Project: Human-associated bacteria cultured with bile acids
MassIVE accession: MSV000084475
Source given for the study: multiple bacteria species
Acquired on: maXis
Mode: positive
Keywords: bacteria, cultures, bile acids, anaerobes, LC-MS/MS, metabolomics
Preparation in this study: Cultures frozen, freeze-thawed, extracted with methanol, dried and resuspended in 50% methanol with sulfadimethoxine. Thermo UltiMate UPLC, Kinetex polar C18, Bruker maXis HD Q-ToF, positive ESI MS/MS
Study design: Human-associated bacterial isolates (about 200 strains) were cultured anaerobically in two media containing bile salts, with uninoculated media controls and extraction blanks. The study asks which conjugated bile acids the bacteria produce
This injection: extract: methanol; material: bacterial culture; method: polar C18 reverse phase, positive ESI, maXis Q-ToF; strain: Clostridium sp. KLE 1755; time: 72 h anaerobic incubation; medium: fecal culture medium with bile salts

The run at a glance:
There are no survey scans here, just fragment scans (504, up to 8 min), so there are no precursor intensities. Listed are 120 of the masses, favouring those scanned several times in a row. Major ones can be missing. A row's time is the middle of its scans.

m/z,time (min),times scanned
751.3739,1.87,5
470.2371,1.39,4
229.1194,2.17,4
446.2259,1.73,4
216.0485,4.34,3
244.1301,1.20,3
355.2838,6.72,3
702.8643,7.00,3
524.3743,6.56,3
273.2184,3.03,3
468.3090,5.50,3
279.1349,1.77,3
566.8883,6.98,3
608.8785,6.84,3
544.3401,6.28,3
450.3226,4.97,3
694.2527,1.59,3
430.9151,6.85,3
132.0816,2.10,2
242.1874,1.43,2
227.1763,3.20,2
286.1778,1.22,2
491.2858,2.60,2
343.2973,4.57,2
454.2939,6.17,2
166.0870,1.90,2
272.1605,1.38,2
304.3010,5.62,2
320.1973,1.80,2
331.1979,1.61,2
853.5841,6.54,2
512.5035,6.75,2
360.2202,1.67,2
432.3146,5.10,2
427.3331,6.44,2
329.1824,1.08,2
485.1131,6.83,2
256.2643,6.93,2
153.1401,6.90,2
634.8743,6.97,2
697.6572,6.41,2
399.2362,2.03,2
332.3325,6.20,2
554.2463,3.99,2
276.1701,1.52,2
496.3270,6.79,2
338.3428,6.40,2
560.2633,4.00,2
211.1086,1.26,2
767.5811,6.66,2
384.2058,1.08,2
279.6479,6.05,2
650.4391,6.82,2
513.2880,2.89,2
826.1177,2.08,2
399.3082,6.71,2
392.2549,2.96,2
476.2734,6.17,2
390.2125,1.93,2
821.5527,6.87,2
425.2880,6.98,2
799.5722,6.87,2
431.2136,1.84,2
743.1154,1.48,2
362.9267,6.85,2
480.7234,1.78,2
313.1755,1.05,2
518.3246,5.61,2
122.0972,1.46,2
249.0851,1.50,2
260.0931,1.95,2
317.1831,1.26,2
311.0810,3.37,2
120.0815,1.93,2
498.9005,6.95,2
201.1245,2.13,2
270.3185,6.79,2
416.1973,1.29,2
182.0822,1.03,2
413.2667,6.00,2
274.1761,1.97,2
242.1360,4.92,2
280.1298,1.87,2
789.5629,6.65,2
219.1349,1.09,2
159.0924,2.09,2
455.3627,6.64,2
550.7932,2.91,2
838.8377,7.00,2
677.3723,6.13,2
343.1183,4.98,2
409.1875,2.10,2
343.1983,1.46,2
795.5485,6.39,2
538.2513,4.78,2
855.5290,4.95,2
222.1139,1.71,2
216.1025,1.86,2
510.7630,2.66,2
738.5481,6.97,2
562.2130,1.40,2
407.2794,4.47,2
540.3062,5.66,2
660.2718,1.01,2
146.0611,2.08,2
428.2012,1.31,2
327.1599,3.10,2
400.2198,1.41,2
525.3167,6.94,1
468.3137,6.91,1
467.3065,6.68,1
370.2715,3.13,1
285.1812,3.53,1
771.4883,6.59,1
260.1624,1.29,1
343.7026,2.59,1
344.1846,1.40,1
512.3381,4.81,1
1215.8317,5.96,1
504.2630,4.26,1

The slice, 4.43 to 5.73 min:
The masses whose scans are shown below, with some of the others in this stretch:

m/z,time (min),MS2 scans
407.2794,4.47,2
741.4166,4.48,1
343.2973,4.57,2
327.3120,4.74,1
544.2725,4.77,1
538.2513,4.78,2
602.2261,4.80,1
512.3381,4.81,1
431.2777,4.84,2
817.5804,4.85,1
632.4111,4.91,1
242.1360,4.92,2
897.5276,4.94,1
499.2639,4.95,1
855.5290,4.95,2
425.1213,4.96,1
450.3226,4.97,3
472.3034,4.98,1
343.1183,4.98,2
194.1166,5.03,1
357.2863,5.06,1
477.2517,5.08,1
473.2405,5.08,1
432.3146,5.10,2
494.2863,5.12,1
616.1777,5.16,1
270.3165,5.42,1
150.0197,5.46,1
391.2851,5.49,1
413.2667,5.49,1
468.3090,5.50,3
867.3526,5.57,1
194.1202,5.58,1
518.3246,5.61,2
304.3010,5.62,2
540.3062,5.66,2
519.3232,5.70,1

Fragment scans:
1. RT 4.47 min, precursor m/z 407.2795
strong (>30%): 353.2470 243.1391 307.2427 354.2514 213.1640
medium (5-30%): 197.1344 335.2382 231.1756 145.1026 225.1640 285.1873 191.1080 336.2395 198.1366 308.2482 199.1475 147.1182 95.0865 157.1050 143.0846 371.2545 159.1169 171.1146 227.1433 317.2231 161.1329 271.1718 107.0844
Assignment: [M+H]+ of C24H38O5, probably 3-alpha-7-beta-12-keto, CC(CCC(=O)O)C1CCC2C3C(O)CC4CC(O)CCC4(C)C3CC(=O)C12C.

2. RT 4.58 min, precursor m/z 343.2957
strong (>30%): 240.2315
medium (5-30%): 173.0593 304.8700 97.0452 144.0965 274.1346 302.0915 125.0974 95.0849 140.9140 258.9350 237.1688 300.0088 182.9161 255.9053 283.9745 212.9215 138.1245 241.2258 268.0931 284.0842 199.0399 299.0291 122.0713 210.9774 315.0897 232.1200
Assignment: Composition C19H39N2O3+; not identified further. Confidence 0.96. Likely class: Carboxylic acids and derivatives.
Peak assignments:
  95.0849: C7H11+
  240.2315: C15H30NO+ loss of C4H9NO2

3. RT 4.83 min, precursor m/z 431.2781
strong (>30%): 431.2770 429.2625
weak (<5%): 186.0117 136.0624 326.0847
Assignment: Composition C24H40NaO5+; not identified further. This scan alone may not settle the call.

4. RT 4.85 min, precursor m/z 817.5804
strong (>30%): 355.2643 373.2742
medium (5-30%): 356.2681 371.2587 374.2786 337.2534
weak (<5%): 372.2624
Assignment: Composition C48H81O10+; not identified further. Confidence 1.00.
Peak assignments:
  337.2534: C24H33O+
  355.2643: C24H35O2+
  371.2587: C24H35O3+
  373.2742: C24H37O3+

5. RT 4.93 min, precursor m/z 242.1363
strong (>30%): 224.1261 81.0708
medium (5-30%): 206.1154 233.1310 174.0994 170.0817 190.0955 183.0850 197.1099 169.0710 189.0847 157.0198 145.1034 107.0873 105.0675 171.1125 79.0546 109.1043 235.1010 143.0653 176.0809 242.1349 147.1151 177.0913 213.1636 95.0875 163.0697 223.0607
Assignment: Precursor loses H2O to 224.1261, 2 H2O to 206.1154. Fragments with one fitting formula: 170.0817 C8H12NO3+. Formula candidates: C10H21NNaO4+ 0.21. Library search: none.

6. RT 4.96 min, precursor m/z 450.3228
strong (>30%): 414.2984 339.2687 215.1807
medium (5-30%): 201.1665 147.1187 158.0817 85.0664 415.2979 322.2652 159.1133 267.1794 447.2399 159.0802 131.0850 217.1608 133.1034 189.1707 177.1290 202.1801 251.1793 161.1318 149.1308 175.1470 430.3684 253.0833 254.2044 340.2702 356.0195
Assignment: [M+H]+ of C26H43NO5; probably Glycoursodeoxycholic acid, CC(CCC(=O)NCC(=O)O)C1CCC2C3C(O)CC4CC(O)CCC4(C)C3CCC12C or a near isomer.

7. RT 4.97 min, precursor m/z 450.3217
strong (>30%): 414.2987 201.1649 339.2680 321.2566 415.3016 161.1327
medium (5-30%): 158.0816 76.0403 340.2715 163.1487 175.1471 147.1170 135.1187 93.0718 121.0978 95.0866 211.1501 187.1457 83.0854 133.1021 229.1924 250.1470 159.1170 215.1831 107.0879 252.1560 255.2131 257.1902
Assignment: Tentative: Glycoursodeoxycholic acid (C26H43NO5, [M+H]+), CC(CCC(=O)NCC(=O)O)C1CCC2C3C(O)CC4CC(O)CCC4(C)C3CCC12C, or a close isomer. Ambiguous: glycodeoxycholic acid (CC(CCC(=O)NCC(=O)O)C1CCC2C3CCC4CC(O)CCC4(C)C3CC(O)C12C) fits too. Class: Steroids and steroid derivatives.
Peak assignments:
  76.0403: C2H6NO2+
  133.1021: C10H13+
  147.1170: C11H15+
  158.0816: C7H12NO3+
  159.1170: C12H15+
  161.1327: C12H17+
  163.1487: C12H19+
  175.1471: C13H19+
  201.1649: C15H21+
  257.1902: C18H25O+ loss of C8H19NO4
  321.2566: C24H33+
  339.2680: C24H35O+
  414.2987: C26H40NO3+ loss of 2 H2O

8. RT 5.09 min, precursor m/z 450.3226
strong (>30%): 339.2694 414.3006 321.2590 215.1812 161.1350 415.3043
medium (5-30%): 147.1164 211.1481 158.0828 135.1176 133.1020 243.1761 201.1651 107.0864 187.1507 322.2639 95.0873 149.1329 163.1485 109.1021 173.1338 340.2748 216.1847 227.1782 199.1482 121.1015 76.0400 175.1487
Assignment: [M+H]+ of C26H43NO5, probably Glycoursodeoxycholic acid, CC(CCC(=O)NCC(=O)O)C1CCC2C3C(O)CC4CC(O)CCC4(C)C3CCC12C. Confidence 0.81. Likely class: Steroids and steroid derivatives.
Peak assignments:
  76.0400: C2H6NO2+
  107.0864: C8H11+
  109.1021: C8H13+
  121.1015: C9H13+
  133.1020: C10H13+
  135.1176: C10H15+
  147.1164: C11H15+
  149.1329: C11H17+
  163.1485: C12H19+
  175.1487: C13H19+
  199.1482: C15H19+
  211.1481: C16H19+
  227.1782: C17H23+
  321.2590: C24H33+
  339.2694: C24H35O+
  414.3006: C26H40NO3+ loss of 2 H2O
Candidates for C26H43NO5 [M+H]+, with the chance of each:
  Glycoursodeoxycholic acid, CC(CCC(=O)NCC(=O)O)C1CCC2C3C(O)CC4CC(O)CCC4(C)C3CCC12C (0.81)
  glycodeoxycholic acid, CC(CCC(=O)NCC(=O)O)C1CCC2C3CCC4CC(O)CCC4(C)C3CC(O)C12C (0.03)
  something else (0.16)

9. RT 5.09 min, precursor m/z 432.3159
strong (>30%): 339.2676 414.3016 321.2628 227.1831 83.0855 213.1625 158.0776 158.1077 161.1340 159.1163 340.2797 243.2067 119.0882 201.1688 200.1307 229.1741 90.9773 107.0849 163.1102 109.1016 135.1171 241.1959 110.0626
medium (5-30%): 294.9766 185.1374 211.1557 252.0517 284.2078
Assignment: Fragments with one fitting formula: 159.1163 C12H15+, 135.1171 C10H15+, 109.1016 C8H13+, 107.0849 C8H11+, 83.0855 C6H11+. No confident formula. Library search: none.

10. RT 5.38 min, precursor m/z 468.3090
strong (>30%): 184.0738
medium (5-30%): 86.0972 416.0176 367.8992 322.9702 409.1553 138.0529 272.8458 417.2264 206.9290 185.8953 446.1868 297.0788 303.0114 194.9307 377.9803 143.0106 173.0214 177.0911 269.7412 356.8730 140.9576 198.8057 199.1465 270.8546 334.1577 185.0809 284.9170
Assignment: Best ion formula, uncertain: C22H47NO7P+. Some main peaks are unassigned, so the spectrum may be mixed.

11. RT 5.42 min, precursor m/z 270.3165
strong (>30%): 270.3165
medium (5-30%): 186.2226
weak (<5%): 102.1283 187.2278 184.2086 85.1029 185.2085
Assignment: Composition C18H40N+; not identified further. Confidence 1.00. Likely class: Organonitrogen compounds.
Peak assignments:
  102.1283: C6H16N+ loss of C12H24
  186.2226: C12H28N+ loss of C6H12
  270.3165: precursor

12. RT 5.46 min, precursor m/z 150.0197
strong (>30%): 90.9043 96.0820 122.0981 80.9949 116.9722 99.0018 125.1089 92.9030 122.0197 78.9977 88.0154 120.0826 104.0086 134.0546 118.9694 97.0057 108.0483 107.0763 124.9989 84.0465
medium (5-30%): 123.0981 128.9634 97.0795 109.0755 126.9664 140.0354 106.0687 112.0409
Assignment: No confident formula. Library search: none.

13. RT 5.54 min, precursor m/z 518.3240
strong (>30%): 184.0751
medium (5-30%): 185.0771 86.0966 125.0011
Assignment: Tentatively the lipid LPC 18:3 (C26H48NO7P, [M+H]+). This scan alone may not settle the call. Confidence 0.52.
Peak assignments:
  86.0966: C5H12N+
  184.0751: C12H10NO+

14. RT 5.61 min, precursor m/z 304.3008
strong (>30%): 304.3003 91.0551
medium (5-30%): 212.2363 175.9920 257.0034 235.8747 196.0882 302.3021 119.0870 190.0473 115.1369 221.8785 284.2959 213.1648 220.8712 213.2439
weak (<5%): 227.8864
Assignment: Composition C21H38N+; not identified further. Confidence 0.99. Likely class: Benzene and substituted derivatives.
Peak assignments:
  91.0551: C7H7+
  212.2363: C14H30N+ loss of C7H8
  304.3003: precursor

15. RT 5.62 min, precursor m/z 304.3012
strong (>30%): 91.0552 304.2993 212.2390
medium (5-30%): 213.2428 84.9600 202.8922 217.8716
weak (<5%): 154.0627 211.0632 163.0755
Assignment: Composition C21H38N+; not identified further. This scan alone may not settle the call.

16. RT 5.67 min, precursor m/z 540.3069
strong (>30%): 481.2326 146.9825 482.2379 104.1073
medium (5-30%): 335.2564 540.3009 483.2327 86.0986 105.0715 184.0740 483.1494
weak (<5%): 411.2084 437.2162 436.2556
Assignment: Comes out with scan 13, and together they fit one molecule, C26H48NO7P, as [M+H]+ there and [M+Na]+ here. So this ion is probably C26H48NNaO7P+.
Peak assignments:
  104.1073: C5H14NO+
  146.9825: C2H5NaO4P+
  481.2326: C23H39NaO7P+ loss of C3H9N
  483.2327: C22H39NNaO7P+•
  540.3009: precursor

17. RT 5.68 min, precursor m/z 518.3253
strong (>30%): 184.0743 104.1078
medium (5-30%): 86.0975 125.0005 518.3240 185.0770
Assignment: Level 3: LPC 18:3 | C26H48NO7P | [M+H]+.
Peak assignments:
  104.1078: C5H14NO+
  125.0005: C2H6O4P+
  184.0743: C5H15NO4P+
  518.3240: precursor

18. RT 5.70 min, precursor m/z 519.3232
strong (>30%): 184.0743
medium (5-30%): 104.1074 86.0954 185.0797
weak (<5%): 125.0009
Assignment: Best ion formula, uncertain: C24H50NNaO7P+. The selected precursor is its M+1 isotope peak. Confidence 0.75.

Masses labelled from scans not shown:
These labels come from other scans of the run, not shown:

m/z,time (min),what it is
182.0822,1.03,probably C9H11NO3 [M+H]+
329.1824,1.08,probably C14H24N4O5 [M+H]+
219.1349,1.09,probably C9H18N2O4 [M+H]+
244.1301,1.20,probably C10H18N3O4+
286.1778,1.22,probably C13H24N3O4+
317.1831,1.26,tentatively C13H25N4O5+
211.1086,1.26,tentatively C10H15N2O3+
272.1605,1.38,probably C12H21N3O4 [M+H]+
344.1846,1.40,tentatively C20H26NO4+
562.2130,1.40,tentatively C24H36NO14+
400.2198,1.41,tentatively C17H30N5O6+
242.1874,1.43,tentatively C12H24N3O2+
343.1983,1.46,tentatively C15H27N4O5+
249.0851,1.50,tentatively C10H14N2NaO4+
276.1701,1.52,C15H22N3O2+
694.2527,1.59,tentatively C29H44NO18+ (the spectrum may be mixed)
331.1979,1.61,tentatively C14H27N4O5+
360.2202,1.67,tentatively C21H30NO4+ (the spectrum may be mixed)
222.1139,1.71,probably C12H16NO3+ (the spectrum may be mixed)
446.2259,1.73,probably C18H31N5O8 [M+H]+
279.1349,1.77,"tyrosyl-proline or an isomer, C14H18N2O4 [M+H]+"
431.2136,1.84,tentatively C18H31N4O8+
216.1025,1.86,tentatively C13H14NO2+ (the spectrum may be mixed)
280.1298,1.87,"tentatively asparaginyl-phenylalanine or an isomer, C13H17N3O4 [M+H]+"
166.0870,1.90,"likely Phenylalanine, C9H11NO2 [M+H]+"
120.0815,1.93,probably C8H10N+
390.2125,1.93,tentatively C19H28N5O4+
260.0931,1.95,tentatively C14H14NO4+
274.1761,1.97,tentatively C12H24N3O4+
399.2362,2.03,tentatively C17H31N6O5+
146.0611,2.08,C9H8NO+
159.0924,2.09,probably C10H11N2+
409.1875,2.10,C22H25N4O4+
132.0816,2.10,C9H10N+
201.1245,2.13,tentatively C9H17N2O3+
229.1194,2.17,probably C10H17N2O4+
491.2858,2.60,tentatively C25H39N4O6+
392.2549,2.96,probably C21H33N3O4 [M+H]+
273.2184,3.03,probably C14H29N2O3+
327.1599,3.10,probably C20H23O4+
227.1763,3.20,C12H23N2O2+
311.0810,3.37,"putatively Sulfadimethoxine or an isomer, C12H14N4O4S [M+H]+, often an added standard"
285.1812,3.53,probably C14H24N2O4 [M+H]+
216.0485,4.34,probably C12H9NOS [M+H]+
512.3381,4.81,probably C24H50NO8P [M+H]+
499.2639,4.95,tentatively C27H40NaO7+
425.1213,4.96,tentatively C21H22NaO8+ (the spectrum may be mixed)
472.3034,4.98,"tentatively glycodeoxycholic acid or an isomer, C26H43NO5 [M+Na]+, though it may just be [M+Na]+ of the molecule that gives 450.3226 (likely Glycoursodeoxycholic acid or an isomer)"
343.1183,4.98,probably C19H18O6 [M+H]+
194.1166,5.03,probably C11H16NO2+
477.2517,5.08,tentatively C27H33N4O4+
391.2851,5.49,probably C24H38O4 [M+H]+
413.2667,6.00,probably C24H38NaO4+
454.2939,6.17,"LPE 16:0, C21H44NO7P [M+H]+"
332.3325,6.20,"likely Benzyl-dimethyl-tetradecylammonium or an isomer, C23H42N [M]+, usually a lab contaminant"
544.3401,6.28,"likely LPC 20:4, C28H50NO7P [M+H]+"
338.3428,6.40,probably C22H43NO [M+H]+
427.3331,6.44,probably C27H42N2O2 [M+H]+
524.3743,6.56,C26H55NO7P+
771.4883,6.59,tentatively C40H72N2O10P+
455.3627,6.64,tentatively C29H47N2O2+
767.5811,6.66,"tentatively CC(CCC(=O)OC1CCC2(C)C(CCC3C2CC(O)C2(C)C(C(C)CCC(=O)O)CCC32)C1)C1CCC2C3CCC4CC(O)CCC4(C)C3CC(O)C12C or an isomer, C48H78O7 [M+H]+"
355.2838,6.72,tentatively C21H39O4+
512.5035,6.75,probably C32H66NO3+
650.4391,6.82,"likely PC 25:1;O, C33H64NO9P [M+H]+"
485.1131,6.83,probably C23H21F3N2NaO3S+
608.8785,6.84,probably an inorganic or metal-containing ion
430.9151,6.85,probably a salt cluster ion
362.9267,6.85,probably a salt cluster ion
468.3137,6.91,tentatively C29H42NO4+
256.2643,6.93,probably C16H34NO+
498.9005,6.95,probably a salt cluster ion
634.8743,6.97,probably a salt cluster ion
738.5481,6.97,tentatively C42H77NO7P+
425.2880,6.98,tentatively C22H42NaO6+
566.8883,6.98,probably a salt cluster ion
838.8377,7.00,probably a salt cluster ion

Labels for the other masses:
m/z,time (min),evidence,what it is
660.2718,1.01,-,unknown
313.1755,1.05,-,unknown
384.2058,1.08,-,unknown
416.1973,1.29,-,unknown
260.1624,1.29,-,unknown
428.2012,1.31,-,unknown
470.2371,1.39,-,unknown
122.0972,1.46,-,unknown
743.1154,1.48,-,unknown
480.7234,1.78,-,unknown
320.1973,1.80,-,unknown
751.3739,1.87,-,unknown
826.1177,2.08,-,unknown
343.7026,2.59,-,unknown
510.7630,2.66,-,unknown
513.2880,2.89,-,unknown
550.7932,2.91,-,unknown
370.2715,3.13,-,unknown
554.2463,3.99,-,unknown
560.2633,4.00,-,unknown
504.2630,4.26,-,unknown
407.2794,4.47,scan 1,"likely 3-alpha-7-beta-12-keto, C24H38O5 [M+H]+"
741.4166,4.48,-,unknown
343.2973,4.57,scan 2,C19H39N2O3+
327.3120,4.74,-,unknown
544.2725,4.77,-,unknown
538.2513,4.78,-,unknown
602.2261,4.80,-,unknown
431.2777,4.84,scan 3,probably C24H40NaO5+
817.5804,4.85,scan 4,C48H81O10+
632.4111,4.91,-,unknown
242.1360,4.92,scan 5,unknown
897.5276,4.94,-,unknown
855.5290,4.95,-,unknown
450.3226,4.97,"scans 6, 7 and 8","likely Glycoursodeoxycholic acid or an isomer, C26H43NO5 [M+H]+"
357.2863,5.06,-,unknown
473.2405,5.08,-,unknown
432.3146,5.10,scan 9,unknown
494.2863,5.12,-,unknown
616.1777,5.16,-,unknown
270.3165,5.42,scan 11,C18H40N+
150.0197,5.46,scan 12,unknown
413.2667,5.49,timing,probably [M+Na]+ of the molecule that gives 391.2851 (C24H38O4)
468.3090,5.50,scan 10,tentatively C22H47NO7P+ (the spectrum may be mixed)
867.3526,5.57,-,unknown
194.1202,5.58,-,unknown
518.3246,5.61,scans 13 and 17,"LPC 18:3, C26H48NO7P [M+H]+"
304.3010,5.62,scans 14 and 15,C21H38N+
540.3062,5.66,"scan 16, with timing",probably [M+Na]+ of the molecule that gives 518.3246 (LPC 18:3)
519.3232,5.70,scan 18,perhaps an isotope peak of C24H50NNaO7P+
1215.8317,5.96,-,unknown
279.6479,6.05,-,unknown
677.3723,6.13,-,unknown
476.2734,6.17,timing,probably [M+Na]+ of the molecule that gives 454.2939 (LPE 16:0)
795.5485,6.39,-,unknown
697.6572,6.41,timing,probably [2M+Na]+ of the molecule that gives 338.3428 (C22H43NO)
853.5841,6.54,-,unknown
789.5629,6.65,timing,probably [M+Na]+ of the molecule that gives 767.5811 (C48H78O7)
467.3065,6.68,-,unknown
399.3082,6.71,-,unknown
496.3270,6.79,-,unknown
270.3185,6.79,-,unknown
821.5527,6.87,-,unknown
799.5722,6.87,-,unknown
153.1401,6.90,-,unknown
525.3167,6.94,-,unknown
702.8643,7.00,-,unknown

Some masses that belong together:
- At 5.49 min, 2 masses probably come from one molecule, C24H38O4: 391.2851 [M+H]+ and 413.2667 [M+Na]+.
- At 5.61 min, 2 masses probably come from one molecule, LPC 18:3 (C26H48NO7P): 518.3246 [M+H]+ and 540.3062 [M+Na]+.
- At 6.17 min, 2 masses probably come from one molecule, LPE 16:0 (C21H44NO7P): 454.2939 [M+H]+ and 476.2734 [M+Na]+.
- At 6.40 min, 2 masses probably come from one molecule, C22H43NO: 338.3428 [M+H]+ and 697.6572 [2M+Na]+.
- At 6.66 min, 2 masses probably come from one molecule, tentatively CC(CCC(=O)OC1CCC2(C)C(CCC3C2CC(O)C2(C)C(C(C)CCC(=O)O)CCC32)C1)C1CCC2C3CCC4CC(O)CCC4(C)C3CC(O)C12C or an isomer (C48H78O7): 767.5811 [M+H]+ and 789.5629 [M+Na]+.